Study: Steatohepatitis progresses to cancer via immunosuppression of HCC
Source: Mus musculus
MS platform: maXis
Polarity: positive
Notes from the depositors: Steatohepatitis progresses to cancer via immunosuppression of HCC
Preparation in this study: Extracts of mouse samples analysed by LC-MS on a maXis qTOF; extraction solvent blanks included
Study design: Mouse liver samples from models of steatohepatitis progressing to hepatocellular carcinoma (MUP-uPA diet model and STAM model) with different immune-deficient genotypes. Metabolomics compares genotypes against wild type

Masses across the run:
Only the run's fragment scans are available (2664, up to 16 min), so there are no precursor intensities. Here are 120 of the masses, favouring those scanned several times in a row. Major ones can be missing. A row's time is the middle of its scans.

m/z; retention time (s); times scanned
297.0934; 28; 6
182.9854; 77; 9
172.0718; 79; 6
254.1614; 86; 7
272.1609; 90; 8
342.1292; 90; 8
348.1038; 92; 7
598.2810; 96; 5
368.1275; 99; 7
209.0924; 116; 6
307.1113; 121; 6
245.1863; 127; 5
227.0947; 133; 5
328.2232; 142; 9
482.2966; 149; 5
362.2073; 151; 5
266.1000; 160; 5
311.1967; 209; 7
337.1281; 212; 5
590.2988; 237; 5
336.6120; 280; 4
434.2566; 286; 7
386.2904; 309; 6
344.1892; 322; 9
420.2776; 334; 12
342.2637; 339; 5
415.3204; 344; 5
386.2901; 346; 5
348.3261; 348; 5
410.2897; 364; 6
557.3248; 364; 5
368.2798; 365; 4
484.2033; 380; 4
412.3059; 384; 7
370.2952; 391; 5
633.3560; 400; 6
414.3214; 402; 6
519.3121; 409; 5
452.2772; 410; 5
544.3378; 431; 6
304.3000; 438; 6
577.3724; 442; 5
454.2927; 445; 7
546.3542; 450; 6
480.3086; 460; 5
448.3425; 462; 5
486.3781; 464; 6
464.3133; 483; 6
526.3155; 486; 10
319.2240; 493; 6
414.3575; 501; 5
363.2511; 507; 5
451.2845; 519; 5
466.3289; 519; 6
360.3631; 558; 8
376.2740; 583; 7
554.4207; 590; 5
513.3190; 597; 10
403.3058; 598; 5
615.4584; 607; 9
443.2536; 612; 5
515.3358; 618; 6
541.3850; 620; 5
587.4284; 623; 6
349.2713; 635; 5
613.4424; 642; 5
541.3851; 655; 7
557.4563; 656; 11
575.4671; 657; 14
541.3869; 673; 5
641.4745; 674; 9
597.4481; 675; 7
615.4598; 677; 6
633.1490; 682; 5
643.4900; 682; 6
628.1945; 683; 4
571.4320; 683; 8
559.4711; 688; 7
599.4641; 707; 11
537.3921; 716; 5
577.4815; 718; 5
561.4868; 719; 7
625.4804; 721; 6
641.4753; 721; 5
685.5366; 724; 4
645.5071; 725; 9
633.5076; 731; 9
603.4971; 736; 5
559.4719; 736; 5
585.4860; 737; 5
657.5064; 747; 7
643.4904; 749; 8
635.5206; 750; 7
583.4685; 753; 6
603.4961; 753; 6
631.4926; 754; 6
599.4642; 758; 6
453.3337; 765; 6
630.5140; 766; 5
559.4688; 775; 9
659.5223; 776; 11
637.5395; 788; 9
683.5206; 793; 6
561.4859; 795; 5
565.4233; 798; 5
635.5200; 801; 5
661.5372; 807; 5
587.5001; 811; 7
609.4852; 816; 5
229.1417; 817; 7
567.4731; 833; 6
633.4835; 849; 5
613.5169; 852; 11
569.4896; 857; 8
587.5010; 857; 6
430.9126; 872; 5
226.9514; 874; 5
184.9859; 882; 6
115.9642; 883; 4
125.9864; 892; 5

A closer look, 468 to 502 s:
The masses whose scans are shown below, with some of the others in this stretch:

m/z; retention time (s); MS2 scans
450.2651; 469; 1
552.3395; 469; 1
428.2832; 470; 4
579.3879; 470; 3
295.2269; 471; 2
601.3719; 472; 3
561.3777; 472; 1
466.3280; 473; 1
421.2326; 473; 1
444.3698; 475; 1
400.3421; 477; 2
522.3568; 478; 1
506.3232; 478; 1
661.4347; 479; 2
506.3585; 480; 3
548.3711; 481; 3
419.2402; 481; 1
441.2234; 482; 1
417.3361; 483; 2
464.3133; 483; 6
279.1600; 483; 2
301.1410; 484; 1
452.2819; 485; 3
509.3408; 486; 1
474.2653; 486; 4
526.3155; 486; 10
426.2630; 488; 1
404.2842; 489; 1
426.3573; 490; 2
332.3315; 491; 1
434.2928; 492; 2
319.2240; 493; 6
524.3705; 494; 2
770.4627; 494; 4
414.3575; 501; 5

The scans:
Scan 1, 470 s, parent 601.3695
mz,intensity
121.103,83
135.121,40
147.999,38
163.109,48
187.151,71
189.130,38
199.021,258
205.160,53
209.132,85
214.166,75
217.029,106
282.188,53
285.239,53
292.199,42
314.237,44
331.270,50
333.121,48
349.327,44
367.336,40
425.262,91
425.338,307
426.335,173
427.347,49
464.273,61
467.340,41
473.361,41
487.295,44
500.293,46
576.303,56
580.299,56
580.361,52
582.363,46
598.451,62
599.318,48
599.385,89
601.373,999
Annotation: Best ion formula, uncertain: C33H54NaO8+. This scan alone may not settle the call. Confidence 0.82.
Peak formulas, by exact mass: 601.373 C33H54NaO8+ (precursor); 467.340 C27H47O6+; 425.338 C27H46NaO2+; 425.262 C25H38NaO4+; 209.132 C16H17+; 205.160 C14H21O+; 163.109 C9H16NaO+

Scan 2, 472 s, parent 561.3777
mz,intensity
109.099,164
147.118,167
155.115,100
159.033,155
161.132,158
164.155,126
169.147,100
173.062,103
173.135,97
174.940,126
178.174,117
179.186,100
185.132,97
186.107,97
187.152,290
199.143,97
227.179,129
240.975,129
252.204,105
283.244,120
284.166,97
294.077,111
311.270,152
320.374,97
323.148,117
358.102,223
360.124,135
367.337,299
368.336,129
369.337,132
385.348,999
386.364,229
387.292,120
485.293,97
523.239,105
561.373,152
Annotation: Best ion formula, uncertain: C33H53O7+. Confidence 0.81.
Possible structures for C33H52O7 [M+H]+ (probability): Vitamin D3 glucosiduronate, C=C1CCC(OC2OC(C(=O)O)C(O)C(O)C2O)CC1=CC=C1CCCC2(C)C1CCC2C(C)CCCC(C)C, p=0.29; other, p=0.71
Peak formulas, by exact mass: 561.373 C33H53O7+ (precursor); 387.292 C25H39O3+; 385.348 C27H45O+; 369.337 C23H45O3+; 367.337 C27H43+; 323.148 C17H23O6+; 311.270 C23H35+; 283.244 C21H31+; 227.179 C17H23+; 185.132 C14H17+; 161.132 C12H17+; 147.118 C11H15+

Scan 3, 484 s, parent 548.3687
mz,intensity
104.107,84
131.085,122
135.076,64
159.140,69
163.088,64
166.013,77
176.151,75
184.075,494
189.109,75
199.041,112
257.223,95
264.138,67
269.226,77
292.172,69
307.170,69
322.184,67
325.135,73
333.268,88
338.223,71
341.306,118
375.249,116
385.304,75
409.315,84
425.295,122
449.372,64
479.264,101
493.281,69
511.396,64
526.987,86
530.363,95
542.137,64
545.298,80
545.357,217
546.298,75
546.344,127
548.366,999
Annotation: LPC 20:2, C28H54NO7P, [M+H]+; lysophosphatidylcholine by its class-specific fragments.
Peak formulas, by exact mass: 548.366 C28H55NO7P+ (precursor); 530.363 C28H53NO6P+ (H2O lost); 449.372 C25H54O4P+ (C3HNO3 lost); 341.306 C21H41O3+; 269.226 C20H29+; 166.013 C7H4NO4+; 131.085 C10H11+; 104.107 C5H14NO+

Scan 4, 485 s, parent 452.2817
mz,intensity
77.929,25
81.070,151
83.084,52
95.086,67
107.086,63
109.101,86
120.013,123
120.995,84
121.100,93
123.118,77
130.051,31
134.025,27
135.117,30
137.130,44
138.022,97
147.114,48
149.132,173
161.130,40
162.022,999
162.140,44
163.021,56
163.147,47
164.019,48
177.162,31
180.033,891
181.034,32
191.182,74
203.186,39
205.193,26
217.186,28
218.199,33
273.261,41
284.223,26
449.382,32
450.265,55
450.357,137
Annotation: [M+H]+ of C25H41NO4S; best candidate, uncertain: CC(=O)NC(CS(=O)CC=C(C)CCC=C(C)CCC=C(C)CCC=C(C)C)C(=O)O. Confidence 0.53.
Possible structures for C25H41NO4S [M+H]+ (probability): CC(=O)NC(CS(=O)CC=C(C)CCC=C(C)CCC=C(C)CCC=C(C)C)C(=O)O, p=0.53; other, p=0.47
Peak formulas, by exact mass: 273.261 C17H37S+; 180.033 C5H10NO4S+; 163.147 C12H19+; 163.021 C9H7OS+; 162.022 C5H8NO3S+; 149.132 C11H17+; 138.022 C3H8NO3S+; 123.118 C9H15+; 121.100 C9H13+; 120.995 C3H5O3S+; 120.013 C3H6NO2S+; 109.101 C8H13+; 107.086 C8H11+; 95.086 C7H11+; 83.084 C6H11+; 81.070 C6H9+

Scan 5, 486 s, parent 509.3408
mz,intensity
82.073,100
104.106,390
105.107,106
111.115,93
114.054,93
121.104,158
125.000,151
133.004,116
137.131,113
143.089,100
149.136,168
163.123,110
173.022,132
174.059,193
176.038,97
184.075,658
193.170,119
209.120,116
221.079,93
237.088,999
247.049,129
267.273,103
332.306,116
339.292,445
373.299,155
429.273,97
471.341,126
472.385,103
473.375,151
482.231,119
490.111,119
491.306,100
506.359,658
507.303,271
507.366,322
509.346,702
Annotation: Best ion formula, uncertain: C25H51NO7P+. The selected precursor is its M+1 isotope peak. Confidence 0.53.

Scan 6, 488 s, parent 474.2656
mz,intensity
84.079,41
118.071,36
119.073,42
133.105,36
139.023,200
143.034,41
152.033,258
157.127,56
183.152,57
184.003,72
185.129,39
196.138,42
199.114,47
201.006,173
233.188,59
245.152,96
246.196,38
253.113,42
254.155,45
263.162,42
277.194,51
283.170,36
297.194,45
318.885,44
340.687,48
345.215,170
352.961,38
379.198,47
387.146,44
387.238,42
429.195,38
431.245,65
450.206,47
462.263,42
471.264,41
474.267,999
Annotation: Elutes with scan 4, and together they fit one molecule, C25H41NO4S, as [M+H]+ there and [M+Na]+ here. The ion is then C25H41NNaO4S+.
Possible structures for C25H41NO4S [M+Na]+ (probability): CC(=O)NC(CS(=O)CC=C(C)CCC=C(C)CCC=C(C)CCC=C(C)C)C(=O)O, p=0.35; other, p=0.65
Peak formulas, by exact mass: 474.267 C25H41NNaO4S+ (precursor); 143.034 C6H7O4+; 133.105 C7H17S+

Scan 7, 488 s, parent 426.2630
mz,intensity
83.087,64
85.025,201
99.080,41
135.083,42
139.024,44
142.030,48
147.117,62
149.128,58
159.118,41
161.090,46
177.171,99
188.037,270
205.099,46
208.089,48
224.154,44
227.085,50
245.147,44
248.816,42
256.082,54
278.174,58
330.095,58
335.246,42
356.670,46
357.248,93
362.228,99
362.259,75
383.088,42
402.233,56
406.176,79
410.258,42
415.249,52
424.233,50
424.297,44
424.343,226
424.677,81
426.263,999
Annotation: Composition C21H41NNaO4S+; not identified further. This ion alone may not settle the call.

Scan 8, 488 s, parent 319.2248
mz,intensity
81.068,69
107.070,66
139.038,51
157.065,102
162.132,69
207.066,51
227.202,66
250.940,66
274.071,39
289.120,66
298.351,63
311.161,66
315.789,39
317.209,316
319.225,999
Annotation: Best ion formula, uncertain: C20H31O3+. This scan alone may not settle the call.

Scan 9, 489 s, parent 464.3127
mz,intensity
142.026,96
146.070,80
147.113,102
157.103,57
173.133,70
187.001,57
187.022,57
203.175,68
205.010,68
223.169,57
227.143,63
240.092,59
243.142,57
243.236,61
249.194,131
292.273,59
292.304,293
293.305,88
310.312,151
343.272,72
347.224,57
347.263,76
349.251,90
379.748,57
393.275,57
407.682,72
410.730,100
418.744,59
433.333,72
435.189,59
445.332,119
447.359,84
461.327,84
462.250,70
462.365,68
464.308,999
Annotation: Best ion formula, uncertain: C23H47NO6P+. This scan alone may not settle the call.

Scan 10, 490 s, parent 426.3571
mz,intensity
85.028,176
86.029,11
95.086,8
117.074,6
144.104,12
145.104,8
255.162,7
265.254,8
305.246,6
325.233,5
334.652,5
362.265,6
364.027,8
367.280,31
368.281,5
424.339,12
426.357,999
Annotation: Level 3: CAR 18:1 | C25H47NO4 | [M+H]+.
Peak formulas, by exact mass: 426.357 C25H48NO4+ (precursor); 265.254 C18H33O+; 95.086 C7H11+; 85.028 C4H5O2+

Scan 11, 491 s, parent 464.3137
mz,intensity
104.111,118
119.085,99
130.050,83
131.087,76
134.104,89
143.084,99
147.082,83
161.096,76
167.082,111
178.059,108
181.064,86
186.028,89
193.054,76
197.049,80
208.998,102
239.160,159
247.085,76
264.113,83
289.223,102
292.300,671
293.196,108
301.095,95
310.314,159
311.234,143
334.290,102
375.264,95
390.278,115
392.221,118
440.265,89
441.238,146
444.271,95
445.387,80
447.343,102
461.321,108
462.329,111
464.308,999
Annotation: Tentatively the lipid LPE O-18:2 (C23H46NO6P, [M+H]+). This scan alone may not settle the call. Confidence 0.59.
Peak formulas, by exact mass: 464.308 C23H47NO6P+ (precursor); 392.221 C18H35NO6P+ (C5H12 lost); 390.278 C20H41NO4P+ (C3H6O2 lost); 375.264 C20H40O4P+ (C3H7NO2 lost); 292.300 C20H38N+; 181.064 C13H9O+; 167.082 C6H16O3P+; 161.096 C11H13O+; 143.084 C11H11+; 131.087 C10H11+; 130.050 C5H8NO3+; 119.085 C9H11+

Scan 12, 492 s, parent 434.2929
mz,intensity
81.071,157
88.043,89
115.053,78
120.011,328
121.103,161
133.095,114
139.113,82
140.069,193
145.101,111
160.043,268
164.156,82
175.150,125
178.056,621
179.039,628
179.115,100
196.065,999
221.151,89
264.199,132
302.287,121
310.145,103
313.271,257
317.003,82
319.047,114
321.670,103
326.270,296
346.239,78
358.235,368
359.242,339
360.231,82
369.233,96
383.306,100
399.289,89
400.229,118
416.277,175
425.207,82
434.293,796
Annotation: Best ion formula, uncertain: C22H44NO5S+. Confidence 0.83.
Possible structures for C22H43NO5S [M+H]+ (probability): CCCCCCCCCCCCCCCC(=O)NC(CSCC(O)CO)C(=O)O, p=0.38; 5-(hexadecanoylamino)-3-methylsulfonylpentanoic acid, CCCCCCCCCCCCCCCC(=O)NCCC(CC(=O)O)S(C)(=O)=O, p=0.05; CCCCCCCCCCCCCCCC(=O)NC(CSC(C)C(O)O)C(=O)O, p=0.04; CCCCCCCCCCCCCCCC(=O)NC(CSC(CO)CO)C(=O)O, p=0.03; other, p=0.50
Peak formulas, by exact mass: 434.293 C22H44NO5S+ (precursor); 346.239 C18H36NO3S+ (C4H8O2 lost); 326.270 C19H36NO3+; 313.271 C19H37O3+; 264.199 C13H30NO2S+; 221.151 C14H21O2+; 196.065 C6H14NO4S+; 179.039 C6H11O4S+; 175.150 C10H23S+; 160.043 C6H10NO2S+; 145.101 C11H13+; 140.069 C7H10NO2+; 121.103 C9H13+; 120.011 C3H6NO2S+; 115.053 C9H7+; 81.071 C6H9+

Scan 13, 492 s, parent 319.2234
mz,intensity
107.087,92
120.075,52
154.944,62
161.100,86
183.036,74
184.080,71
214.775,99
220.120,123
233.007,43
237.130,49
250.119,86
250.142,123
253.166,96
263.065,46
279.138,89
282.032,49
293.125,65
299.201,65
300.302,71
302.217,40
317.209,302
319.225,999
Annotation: Composition C18H32NaO3+; not identified further. This ion alone may not settle the call.

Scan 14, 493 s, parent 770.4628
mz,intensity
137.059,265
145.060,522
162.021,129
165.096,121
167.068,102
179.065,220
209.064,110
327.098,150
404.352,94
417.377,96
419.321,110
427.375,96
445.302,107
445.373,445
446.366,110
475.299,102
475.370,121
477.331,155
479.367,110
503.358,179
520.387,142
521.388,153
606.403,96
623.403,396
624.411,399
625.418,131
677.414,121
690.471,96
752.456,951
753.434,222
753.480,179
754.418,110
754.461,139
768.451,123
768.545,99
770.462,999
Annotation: Mass differences fit NH3 to 753.434, H2O to 752.456. Formula: undetermined. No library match.

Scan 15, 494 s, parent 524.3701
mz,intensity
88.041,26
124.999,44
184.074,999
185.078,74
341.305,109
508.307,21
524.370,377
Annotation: Composition C26H55NO7P+; not identified further. Confidence 1.00. Class: Glycerophospholipids.
Peak formulas, by exact mass: 524.370 C26H55NO7P+ (precursor); 341.305 C21H41O3+; 124.999 C2H6O4P+

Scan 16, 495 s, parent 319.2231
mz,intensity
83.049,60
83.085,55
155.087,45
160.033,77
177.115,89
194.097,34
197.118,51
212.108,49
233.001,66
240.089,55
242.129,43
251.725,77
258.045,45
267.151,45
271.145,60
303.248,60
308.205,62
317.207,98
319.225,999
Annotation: Best ion formula, uncertain: C20H31O3+. This scan alone may not settle the call.

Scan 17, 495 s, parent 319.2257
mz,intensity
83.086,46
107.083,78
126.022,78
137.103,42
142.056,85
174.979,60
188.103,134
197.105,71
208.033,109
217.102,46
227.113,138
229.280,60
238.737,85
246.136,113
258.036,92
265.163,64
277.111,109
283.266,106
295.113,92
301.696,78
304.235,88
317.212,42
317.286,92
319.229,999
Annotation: Best ion formula, uncertain: C20H31O3+. This scan alone may not settle the call.

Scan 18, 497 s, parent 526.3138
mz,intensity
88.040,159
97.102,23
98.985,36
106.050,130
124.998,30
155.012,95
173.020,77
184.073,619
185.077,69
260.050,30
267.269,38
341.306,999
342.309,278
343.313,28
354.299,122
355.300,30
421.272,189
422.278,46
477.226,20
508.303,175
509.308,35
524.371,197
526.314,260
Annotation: Tentatively the lipid LPS 18:0 (C24H48NO9P, [M+H]+). Confidence 0.56.
Peak formulas, by exact mass: 526.314 C24H49NO9P+ (precursor); 508.303 C24H47NO8P+ (H2O lost); 421.272 C21H42O6P+; 354.299 C21H40NO3+; 341.306 C21H41O3+; 184.073 C5H15NO4P+; 173.020 C3H10O6P+; 106.050 C3H8NO3+; 88.040 C3H6NO2+

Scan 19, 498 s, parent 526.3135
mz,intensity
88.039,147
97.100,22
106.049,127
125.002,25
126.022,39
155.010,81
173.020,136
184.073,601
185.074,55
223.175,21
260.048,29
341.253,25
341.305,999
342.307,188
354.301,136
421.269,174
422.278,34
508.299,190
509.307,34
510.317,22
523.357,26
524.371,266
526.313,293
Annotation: Tentatively the lipid LPS 18:0 (C24H48NO9P, [M+H]+). Confidence 0.55.
Peak formulas, by exact mass: 526.313 C24H49NO9P+ (precursor); 508.299 C24H47NO8P+ (H2O lost); 421.269 C21H42O6P+; 354.301 C21H40NO3+; 341.305 C21H41O3+; 184.073 C5H15NO4P+; 173.020 C3H10O6P+; 155.010 C3H8O5P+; 106.049 C3H8NO3+; 88.039 C3H6NO2+

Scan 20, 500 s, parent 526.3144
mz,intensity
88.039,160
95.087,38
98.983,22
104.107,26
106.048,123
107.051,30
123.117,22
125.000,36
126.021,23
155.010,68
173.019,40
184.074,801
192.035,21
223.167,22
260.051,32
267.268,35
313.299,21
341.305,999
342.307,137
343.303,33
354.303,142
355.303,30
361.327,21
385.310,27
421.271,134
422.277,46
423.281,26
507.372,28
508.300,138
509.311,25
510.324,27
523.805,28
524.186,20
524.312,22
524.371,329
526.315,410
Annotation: Tentatively the lipid LPS 18:0 (C24H48NO9P, [M+H]+). Confidence 0.56.
Peak formulas, by exact mass: 526.315 C24H49NO9P+ (precursor); 508.300 C24H47NO8P+ (H2O lost); 421.271 C21H42O6P+; 341.305 C21H41O3+; 155.010 C3H8O5P+; 88.039 C3H6NO2+

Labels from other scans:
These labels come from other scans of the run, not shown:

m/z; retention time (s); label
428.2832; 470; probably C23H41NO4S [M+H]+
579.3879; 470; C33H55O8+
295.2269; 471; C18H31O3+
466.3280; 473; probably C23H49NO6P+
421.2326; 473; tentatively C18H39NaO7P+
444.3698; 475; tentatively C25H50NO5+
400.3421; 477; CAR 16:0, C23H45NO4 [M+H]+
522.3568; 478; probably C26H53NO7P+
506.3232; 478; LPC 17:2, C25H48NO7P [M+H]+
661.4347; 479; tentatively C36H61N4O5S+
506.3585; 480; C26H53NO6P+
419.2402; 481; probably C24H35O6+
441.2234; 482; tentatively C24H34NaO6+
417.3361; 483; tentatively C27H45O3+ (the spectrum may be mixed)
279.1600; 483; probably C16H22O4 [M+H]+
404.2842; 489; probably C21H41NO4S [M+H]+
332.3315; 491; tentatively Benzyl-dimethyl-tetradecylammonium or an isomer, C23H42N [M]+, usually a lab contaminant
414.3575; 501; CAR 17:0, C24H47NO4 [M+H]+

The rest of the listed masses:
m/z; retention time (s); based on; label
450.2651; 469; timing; probably [M+Na]+ of the molecule that gives 428.2832 (C23H41NO4S)
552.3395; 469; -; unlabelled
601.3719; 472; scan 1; tentatively C33H54NaO8+
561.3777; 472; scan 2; tentatively C33H53O7+
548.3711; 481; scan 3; LPC 20:2, C28H54NO7P [M+H]+
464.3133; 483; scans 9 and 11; tentatively LPE O-18:2, C23H46NO6P [M+H]+
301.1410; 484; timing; probably [M+Na]+ of the molecule that gives 279.1600 (C16H22O4)
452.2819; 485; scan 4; tentatively CC(=O)NC(CS(=O)CC=C(C)CCC=C(C)CCC=C(C)CCC=C(C)C)C(=O)O, C25H41NO4S [M+H]+
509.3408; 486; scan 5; perhaps an isotope peak of C25H51NO7P+
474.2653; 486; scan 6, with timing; probably [M+Na]+ of the molecule that gives 452.2819 (C25H41NO4S)
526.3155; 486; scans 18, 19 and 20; tentatively LPS 18:0, C24H48NO9P [M+H]+
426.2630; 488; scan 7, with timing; probably [M+Na]+ of the molecule that gives 404.2842 (C21H41NO4S)
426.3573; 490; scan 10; CAR 18:1, C25H47NO4 [M+H]+
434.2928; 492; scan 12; tentatively C22H44NO5S+
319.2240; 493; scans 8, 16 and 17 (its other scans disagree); tentatively C20H31O3+
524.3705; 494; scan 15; C26H55NO7P+
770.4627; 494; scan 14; unlabelled

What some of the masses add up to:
- At 470 s, 2 masses probably come from one molecule, C23H41NO4S: 428.2832 [M+H]+ and 450.2651 [M+Na]+.
- At 483 s, 2 masses probably come from one molecule, C16H22O4: 279.1600 [M+H]+ and 301.1410 [M+Na]+.
- At 485 s, 2 masses probably come from one molecule, tentatively CC(=O)NC(CS(=O)CC=C(C)CCC=C(C)CCC=C(C)CCC=C(C)C)C(=O)O (C25H41NO4S): 452.2819 [M+H]+ and 474.2653 [M+Na]+.
- At 489 s, 2 masses probably come from one molecule, C21H41NO4S: 404.2842 [M+H]+ and 426.2630 [M+Na]+.